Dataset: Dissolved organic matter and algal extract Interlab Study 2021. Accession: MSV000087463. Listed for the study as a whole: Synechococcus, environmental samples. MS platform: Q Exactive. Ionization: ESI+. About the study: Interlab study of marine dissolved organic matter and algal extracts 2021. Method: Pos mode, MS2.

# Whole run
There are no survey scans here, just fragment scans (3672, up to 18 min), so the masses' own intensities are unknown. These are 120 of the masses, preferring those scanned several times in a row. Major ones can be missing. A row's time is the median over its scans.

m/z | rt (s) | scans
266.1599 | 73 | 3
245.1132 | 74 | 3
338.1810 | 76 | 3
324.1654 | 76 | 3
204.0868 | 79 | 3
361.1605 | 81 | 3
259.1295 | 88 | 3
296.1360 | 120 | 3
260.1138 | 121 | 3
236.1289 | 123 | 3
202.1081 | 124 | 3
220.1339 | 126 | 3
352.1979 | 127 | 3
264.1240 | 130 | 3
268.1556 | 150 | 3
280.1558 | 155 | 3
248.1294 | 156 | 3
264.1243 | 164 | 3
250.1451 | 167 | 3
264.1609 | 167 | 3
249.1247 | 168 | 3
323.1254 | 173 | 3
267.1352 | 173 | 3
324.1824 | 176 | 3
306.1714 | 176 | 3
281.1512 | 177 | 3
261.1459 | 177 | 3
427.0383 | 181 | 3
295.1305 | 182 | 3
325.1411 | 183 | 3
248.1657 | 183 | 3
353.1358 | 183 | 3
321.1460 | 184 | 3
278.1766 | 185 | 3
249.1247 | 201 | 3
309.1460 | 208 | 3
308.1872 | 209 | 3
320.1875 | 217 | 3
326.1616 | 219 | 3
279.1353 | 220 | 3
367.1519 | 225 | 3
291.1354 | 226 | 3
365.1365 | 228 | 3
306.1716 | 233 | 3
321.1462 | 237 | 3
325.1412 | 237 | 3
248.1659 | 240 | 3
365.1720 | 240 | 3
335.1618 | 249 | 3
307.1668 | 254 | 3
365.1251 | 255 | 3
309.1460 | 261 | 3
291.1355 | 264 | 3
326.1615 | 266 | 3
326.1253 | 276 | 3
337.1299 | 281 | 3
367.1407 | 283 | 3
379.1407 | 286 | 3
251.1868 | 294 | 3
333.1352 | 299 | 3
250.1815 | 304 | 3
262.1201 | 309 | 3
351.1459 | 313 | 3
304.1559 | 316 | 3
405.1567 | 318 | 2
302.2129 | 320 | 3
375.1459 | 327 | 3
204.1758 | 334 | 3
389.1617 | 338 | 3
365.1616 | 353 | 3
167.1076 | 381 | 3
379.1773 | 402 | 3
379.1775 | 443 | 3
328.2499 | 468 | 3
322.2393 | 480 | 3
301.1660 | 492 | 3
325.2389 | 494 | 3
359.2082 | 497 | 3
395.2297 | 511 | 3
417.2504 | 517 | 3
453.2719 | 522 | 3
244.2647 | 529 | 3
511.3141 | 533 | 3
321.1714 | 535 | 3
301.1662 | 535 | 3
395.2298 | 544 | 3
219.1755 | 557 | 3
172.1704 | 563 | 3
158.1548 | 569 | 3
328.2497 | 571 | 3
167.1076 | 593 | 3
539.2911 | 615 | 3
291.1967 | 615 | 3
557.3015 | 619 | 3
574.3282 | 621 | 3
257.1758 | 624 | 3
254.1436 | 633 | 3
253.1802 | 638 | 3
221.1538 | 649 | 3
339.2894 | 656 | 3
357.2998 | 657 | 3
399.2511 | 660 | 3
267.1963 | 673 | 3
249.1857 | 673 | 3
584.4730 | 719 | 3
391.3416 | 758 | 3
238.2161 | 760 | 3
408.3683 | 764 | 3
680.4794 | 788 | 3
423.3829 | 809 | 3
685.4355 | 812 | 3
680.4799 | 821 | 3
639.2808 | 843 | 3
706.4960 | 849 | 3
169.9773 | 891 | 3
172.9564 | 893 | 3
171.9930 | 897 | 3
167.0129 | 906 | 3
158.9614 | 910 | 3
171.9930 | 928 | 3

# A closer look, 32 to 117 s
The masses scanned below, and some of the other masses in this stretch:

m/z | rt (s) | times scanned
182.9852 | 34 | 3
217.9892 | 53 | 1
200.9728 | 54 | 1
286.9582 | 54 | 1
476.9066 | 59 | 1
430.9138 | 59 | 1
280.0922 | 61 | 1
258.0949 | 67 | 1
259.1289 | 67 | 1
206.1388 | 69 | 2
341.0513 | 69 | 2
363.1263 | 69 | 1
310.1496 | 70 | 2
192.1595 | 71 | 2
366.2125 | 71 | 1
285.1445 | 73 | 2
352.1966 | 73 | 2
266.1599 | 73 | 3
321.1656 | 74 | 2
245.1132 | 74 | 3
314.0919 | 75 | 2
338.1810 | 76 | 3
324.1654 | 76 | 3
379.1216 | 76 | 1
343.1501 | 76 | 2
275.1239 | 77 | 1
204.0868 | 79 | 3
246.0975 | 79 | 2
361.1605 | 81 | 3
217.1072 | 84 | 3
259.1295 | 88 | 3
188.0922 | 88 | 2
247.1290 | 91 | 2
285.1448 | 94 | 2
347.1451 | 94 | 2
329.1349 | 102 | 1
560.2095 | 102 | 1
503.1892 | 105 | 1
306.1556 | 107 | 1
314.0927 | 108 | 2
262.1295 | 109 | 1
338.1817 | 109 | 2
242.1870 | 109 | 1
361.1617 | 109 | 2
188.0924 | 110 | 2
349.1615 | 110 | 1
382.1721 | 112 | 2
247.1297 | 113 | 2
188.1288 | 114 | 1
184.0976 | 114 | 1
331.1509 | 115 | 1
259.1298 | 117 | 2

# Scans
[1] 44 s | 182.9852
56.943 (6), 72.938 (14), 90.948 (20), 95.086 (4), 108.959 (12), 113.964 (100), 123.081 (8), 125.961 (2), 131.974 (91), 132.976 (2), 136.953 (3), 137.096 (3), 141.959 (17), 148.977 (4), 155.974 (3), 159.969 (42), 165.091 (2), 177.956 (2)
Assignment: Likely inorganic or metal-containing ion. This scan alone may not settle the call.

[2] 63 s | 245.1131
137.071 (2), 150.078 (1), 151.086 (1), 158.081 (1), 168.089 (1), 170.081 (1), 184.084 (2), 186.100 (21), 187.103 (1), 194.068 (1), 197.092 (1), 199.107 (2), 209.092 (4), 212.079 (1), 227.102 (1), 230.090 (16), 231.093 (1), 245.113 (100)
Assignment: Best ion formula, uncertain: C10H17N2O5+. This scan alone may not settle the call.

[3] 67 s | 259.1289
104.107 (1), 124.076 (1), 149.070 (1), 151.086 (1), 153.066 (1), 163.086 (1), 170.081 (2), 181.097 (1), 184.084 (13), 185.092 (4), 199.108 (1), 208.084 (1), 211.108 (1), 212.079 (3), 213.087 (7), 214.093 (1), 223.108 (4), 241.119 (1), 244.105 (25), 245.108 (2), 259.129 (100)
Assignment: Mass differences fit 2 H2O to 223.108, C2H6O to 213.087.

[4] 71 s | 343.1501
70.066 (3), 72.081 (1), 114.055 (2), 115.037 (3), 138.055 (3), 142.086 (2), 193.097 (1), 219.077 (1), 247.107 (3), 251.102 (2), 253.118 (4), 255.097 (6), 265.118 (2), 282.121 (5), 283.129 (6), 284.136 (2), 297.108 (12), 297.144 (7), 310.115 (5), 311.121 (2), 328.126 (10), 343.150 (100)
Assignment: Best ion formula, uncertain: C15H23N2O7+. This scan alone may not settle the call.

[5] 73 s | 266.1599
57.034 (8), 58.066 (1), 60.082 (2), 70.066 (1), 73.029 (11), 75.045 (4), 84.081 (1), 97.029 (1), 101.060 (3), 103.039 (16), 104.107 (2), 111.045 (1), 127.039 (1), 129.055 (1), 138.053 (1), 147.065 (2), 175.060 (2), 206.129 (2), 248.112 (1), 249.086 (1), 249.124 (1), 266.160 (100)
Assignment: Formula candidates: C11H24NO6+ 0.37. Mass differences fit C6H10O5 to 104.107. Small ions: 104.107 C5H14NO+, 103.039 C4H7O3+, 75.045 C3H7O2+, 73.029 C3H5O2+, 57.034 C3H5O+.

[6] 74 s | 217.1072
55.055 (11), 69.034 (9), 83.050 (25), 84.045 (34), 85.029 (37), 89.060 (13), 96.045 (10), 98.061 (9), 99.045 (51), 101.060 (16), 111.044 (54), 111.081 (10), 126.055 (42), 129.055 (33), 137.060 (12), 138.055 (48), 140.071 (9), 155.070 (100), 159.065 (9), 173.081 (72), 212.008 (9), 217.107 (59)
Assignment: Small ions: 89.060 C4H9O2+, 85.029 C4H5O2+, 84.045 C4H6NO+, 83.050 C5H7O+, 55.055 C4H7+. Possible markers: 84.045 (glutamate or glutamine fragment).

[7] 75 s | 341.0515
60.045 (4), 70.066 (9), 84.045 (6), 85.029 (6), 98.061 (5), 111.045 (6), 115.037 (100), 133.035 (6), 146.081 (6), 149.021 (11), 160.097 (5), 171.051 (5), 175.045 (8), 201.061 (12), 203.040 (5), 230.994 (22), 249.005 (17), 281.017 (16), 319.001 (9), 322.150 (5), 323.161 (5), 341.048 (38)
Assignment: Tentatively O=S(=O)(O)CC1OC(OCC(O)CO)C(O)C(O)C1O or a related isomer (C9H18O10S, [M+Na]+). This scan alone may not settle the call.

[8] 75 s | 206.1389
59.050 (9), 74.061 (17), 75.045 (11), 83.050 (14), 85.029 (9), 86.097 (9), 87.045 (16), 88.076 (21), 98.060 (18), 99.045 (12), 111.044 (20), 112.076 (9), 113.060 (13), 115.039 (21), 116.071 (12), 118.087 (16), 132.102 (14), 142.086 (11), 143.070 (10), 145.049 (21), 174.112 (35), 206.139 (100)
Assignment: C9H20NO4+; most likely C9H19NO4 as [M+H]+. No structure assigned. This scan alone may not settle the call.

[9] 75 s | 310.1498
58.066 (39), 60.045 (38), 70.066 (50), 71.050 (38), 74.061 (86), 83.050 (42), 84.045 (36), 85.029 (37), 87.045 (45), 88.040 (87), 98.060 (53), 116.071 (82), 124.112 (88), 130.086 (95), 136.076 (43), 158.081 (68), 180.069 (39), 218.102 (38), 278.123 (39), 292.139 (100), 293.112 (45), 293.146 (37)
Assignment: Best ion formula, uncertain: C12H24NO8+. This scan alone may not settle the call.

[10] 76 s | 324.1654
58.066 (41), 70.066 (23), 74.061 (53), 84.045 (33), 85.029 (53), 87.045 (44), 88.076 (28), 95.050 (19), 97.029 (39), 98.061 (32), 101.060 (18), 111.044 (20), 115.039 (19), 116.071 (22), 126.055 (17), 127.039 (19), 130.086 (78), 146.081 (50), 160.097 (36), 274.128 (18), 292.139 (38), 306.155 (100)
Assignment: Formula candidates: C17H26NO3S+ 0.34. Mass differences fit H2O to 306.155, CH4O to 292.139. Small ions: 146.081 C6H12NO3+, 87.045 C4H7O2+, 85.029 C4H5O2+, 74.061 C3H8NO+, 58.066 C3H8N+.

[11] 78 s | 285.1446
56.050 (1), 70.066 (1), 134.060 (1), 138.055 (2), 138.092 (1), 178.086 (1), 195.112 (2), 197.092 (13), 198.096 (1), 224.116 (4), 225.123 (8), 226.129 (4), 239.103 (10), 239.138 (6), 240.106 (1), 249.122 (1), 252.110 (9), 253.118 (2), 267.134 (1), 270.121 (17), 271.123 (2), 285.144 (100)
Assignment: Mass differences fit CH4O to 253.118, CH2O2 to 239.138, C2H6O to 239.103, C2H4O2 to 225.123. Small ions: 70.066 C4H8N+, 56.050 C3H6N+.

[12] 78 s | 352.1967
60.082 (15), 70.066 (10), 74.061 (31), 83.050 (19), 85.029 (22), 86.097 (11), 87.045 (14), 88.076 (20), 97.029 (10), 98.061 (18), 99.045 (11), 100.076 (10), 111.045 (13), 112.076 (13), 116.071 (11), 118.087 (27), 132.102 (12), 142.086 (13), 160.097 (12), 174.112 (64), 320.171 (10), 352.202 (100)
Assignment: Formula candidates: C15H30NO8+ 0.69; C19H30NO3S+ 0.20. Assuming C15H30NO8+: peaks explained: 174.112 C8H16NO3+, 118.087 C5H12NO2+, 74.061 C3H8NO+. Mass differences fit CH4O to 320.171.

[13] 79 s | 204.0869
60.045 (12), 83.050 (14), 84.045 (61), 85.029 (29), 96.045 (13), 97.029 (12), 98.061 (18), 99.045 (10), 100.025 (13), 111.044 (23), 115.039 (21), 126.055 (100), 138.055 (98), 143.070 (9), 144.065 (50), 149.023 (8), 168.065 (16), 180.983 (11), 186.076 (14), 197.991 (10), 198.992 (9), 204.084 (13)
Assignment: Fragment formulas: 144.065 C6H10NO3+, 138.055 C7H8NO2+, 126.055 C6H8NO2+, 84.045 C4H6NO+. Likely N-acetylglucosamine, CC(=O)NC1C(O)OC(CO)C(O)C1O or a close isomer (C8H15NO6, [M+H-H2O]+). Likely class: Organooxygen compounds.
Possible structures for C8H15NO6 [M+H-H2O]+ (probability):
- N-acetylglucosamine, CC(=O)NC1C(O)OC(CO)C(O)C1O (0.39)
- N-Acetyl-D-Mannosamine, CC(=O)NC(C=O)C(O)C(O)C(O)CO (0.05)
- other (0.56)

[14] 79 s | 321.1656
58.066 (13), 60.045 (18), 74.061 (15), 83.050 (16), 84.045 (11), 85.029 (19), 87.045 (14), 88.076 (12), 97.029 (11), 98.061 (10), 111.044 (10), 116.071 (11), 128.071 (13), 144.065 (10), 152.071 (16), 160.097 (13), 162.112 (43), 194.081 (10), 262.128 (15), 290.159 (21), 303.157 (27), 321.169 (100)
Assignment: C13H25N2O7+; most likely C13H24N2O7 as [M+H]+. No structure assigned. This scan alone may not settle the call.

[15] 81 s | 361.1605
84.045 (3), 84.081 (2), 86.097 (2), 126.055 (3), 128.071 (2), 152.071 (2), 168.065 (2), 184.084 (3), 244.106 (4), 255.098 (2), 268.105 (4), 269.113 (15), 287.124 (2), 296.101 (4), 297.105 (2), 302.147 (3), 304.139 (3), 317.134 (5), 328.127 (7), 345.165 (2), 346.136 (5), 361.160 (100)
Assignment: Best ion formula, uncertain: C15H25N2O8+.
Possible structures for C15H24N2O8 [M+H]+ (probability):
- COC1=C(NCC(C)=O)CC(O)(CO)C(O)C1=NC(C(=O)O)C(C)O (0.10)
- COC1=C(NC=C(O)CO)CC(O)(CO)CC1=NC(C(=O)O)C(C)O (in silico) (0.06)
- other (0.84)

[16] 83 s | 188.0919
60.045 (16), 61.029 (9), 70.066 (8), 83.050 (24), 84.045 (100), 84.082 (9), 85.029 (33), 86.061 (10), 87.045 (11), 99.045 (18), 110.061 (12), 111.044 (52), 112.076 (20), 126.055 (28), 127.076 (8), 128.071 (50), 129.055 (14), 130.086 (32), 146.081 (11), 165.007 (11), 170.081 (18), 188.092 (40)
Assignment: C8H14NO4+; most likely C8H13NO4 as [M+H]+. No structure assigned.

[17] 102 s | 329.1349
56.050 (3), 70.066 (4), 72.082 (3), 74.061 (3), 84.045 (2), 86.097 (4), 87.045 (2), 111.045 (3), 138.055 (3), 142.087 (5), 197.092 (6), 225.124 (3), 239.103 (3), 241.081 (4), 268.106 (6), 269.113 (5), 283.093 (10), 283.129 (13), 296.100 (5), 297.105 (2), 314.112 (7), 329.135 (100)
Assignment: C14H21N2O7+; most likely C14H20N2O7 as [M+H]+. No structure assigned. Likely class: Carboxylic acids and derivatives.
Possible structures for C14H20N2O7 [M+H]+ (probability):
- CC=C(NC1=C(OC)C(=NCC(=O)O)CC(O)(CO)C1)C(=O)O (0.17)
- COC1=C(NCC(=O)O)CC(=CO)C=C1NC(C(=O)O)C(C)O (0.04)
- other (0.79)

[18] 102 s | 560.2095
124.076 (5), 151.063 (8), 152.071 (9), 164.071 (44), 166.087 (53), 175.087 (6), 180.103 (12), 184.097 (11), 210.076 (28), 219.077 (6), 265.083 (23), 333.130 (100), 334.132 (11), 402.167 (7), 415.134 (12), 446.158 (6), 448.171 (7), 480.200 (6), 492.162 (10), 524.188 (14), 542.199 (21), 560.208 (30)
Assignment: Formula candidates: C27H34N3O8S+ 0.26. Mass differences fit H2O to 542.199, 2 H2O to 524.188.

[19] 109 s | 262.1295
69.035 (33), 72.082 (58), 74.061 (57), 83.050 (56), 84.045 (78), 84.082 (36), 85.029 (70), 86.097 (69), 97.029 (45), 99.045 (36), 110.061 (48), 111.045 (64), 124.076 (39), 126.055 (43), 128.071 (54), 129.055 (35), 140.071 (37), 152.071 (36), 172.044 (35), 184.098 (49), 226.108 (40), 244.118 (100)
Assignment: Fragments: 86.097 C5H12N+, 85.029 C4H5O2+, 84.045 C4H6NO+. Best ion formula, uncertain: C11H20NO6+.
Possible structures for C11H19NO6 [M+H]+ (probability):
- Mycosporine serinol, COC1=C(NC(CO)CO)CC(O)(CO)CC1=O (0.06)
- COC1OC(C)C(O)C(OC(C)=O)C1NC(C)=O (0.05)
- other (0.89)

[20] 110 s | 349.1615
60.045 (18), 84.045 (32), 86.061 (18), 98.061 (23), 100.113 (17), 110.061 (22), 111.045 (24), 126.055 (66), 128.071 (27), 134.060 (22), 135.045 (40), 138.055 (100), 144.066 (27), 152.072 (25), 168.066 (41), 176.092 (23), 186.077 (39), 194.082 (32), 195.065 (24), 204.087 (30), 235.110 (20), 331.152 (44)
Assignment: C14H25N2O8+; most likely C14H24N2O8 as [M+H]+. No structure assigned.

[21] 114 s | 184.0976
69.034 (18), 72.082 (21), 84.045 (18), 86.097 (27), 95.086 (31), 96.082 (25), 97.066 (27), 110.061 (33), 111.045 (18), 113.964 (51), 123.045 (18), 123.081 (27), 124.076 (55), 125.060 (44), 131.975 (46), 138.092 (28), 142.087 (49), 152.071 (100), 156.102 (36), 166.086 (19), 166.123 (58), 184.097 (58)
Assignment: Fragment formulas: 152.071 C8H10NO2+, 142.087 C7H12NO2+, 124.076 C7H10NO+. C9H14NO3+; most likely C9H13NO3 as [M+H]+. No structure assigned.

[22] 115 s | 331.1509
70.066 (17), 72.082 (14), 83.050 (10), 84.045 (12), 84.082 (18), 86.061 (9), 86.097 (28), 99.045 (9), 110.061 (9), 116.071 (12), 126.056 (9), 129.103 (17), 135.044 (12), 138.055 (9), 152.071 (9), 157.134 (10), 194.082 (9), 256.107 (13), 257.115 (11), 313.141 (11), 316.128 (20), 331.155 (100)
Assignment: Formula candidates: C14H23N2O7+ 0.58. Top candidate: [M+H]+ of C14H22N2O7. Mass differences fit H2O to 313.141. Small ions: 116.071 C5H10NO2+, 86.097 C5H12N+, 84.082 C5H10N+, 72.082 C4H10N+, 70.066 C4H8N+. Possible markers: 86.097 (leucine or isoleucine immonium), 84.082 (lysine or pipecolate immonium), 70.066 (proline immonium).

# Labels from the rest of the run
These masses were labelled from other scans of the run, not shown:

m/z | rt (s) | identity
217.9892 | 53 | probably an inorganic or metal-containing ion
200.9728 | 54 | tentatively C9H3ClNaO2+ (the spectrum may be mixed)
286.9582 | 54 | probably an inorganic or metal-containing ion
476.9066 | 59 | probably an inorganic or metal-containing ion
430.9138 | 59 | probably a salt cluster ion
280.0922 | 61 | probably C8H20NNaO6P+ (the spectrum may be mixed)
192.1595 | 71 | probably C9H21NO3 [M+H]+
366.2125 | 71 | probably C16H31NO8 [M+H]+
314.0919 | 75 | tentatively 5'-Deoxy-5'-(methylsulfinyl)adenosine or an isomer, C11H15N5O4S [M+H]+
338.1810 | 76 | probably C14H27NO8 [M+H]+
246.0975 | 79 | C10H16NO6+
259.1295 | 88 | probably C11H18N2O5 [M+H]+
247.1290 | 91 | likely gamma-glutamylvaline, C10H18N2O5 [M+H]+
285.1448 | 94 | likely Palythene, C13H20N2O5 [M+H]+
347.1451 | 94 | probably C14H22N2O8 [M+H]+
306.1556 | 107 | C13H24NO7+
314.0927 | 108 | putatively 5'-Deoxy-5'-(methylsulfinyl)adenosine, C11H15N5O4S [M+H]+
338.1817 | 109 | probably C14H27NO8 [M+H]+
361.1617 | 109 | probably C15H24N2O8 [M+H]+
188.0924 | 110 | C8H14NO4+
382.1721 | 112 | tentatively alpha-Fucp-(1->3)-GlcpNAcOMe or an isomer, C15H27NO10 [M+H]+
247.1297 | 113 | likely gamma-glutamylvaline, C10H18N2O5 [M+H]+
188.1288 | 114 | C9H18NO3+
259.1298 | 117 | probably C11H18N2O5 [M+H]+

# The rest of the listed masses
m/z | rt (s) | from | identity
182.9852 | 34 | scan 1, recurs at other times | probably an inorganic or metal-containing ion (perhaps background, or a peak's tail)
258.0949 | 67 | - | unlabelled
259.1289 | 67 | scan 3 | unlabelled
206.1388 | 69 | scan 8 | probably C9H19NO4 [M+H]+
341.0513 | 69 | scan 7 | tentatively O=S(=O)(O)CC1OC(OCC(O)CO)C(O)C(O)C1O or an isomer, C9H18O10S [M+Na]+
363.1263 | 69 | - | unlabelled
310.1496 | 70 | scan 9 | tentatively C12H24NO8+
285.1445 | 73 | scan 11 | unlabelled
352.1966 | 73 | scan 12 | unlabelled
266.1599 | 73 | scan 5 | unlabelled
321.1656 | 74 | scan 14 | probably C13H24N2O7 [M+H]+
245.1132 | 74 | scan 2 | tentatively C10H17N2O5+
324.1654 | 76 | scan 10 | unlabelled
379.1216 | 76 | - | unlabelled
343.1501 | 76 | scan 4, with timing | tentatively C15H23N2O7+, though it may just be [M+Na]+ of the molecule that gives 321.1656 (C13H24N2O7)
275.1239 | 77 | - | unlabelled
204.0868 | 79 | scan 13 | likely N-acetylglucosamine or an isomer, C8H15NO6 [M+H-H2O]+
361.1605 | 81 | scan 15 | tentatively C15H25N2O8+
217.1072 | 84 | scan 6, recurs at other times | unlabelled (perhaps background, or a peak's tail)
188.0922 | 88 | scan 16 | probably C8H13NO4 [M+H]+
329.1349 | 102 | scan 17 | probably C14H20N2O7 [M+H]+
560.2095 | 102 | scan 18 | unlabelled
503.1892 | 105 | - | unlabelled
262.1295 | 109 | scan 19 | tentatively C11H20NO6+
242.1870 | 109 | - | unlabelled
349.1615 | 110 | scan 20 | probably C14H24N2O8 [M+H]+
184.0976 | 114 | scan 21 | probably C9H13NO3 [M+H]+
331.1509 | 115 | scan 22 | unlabelled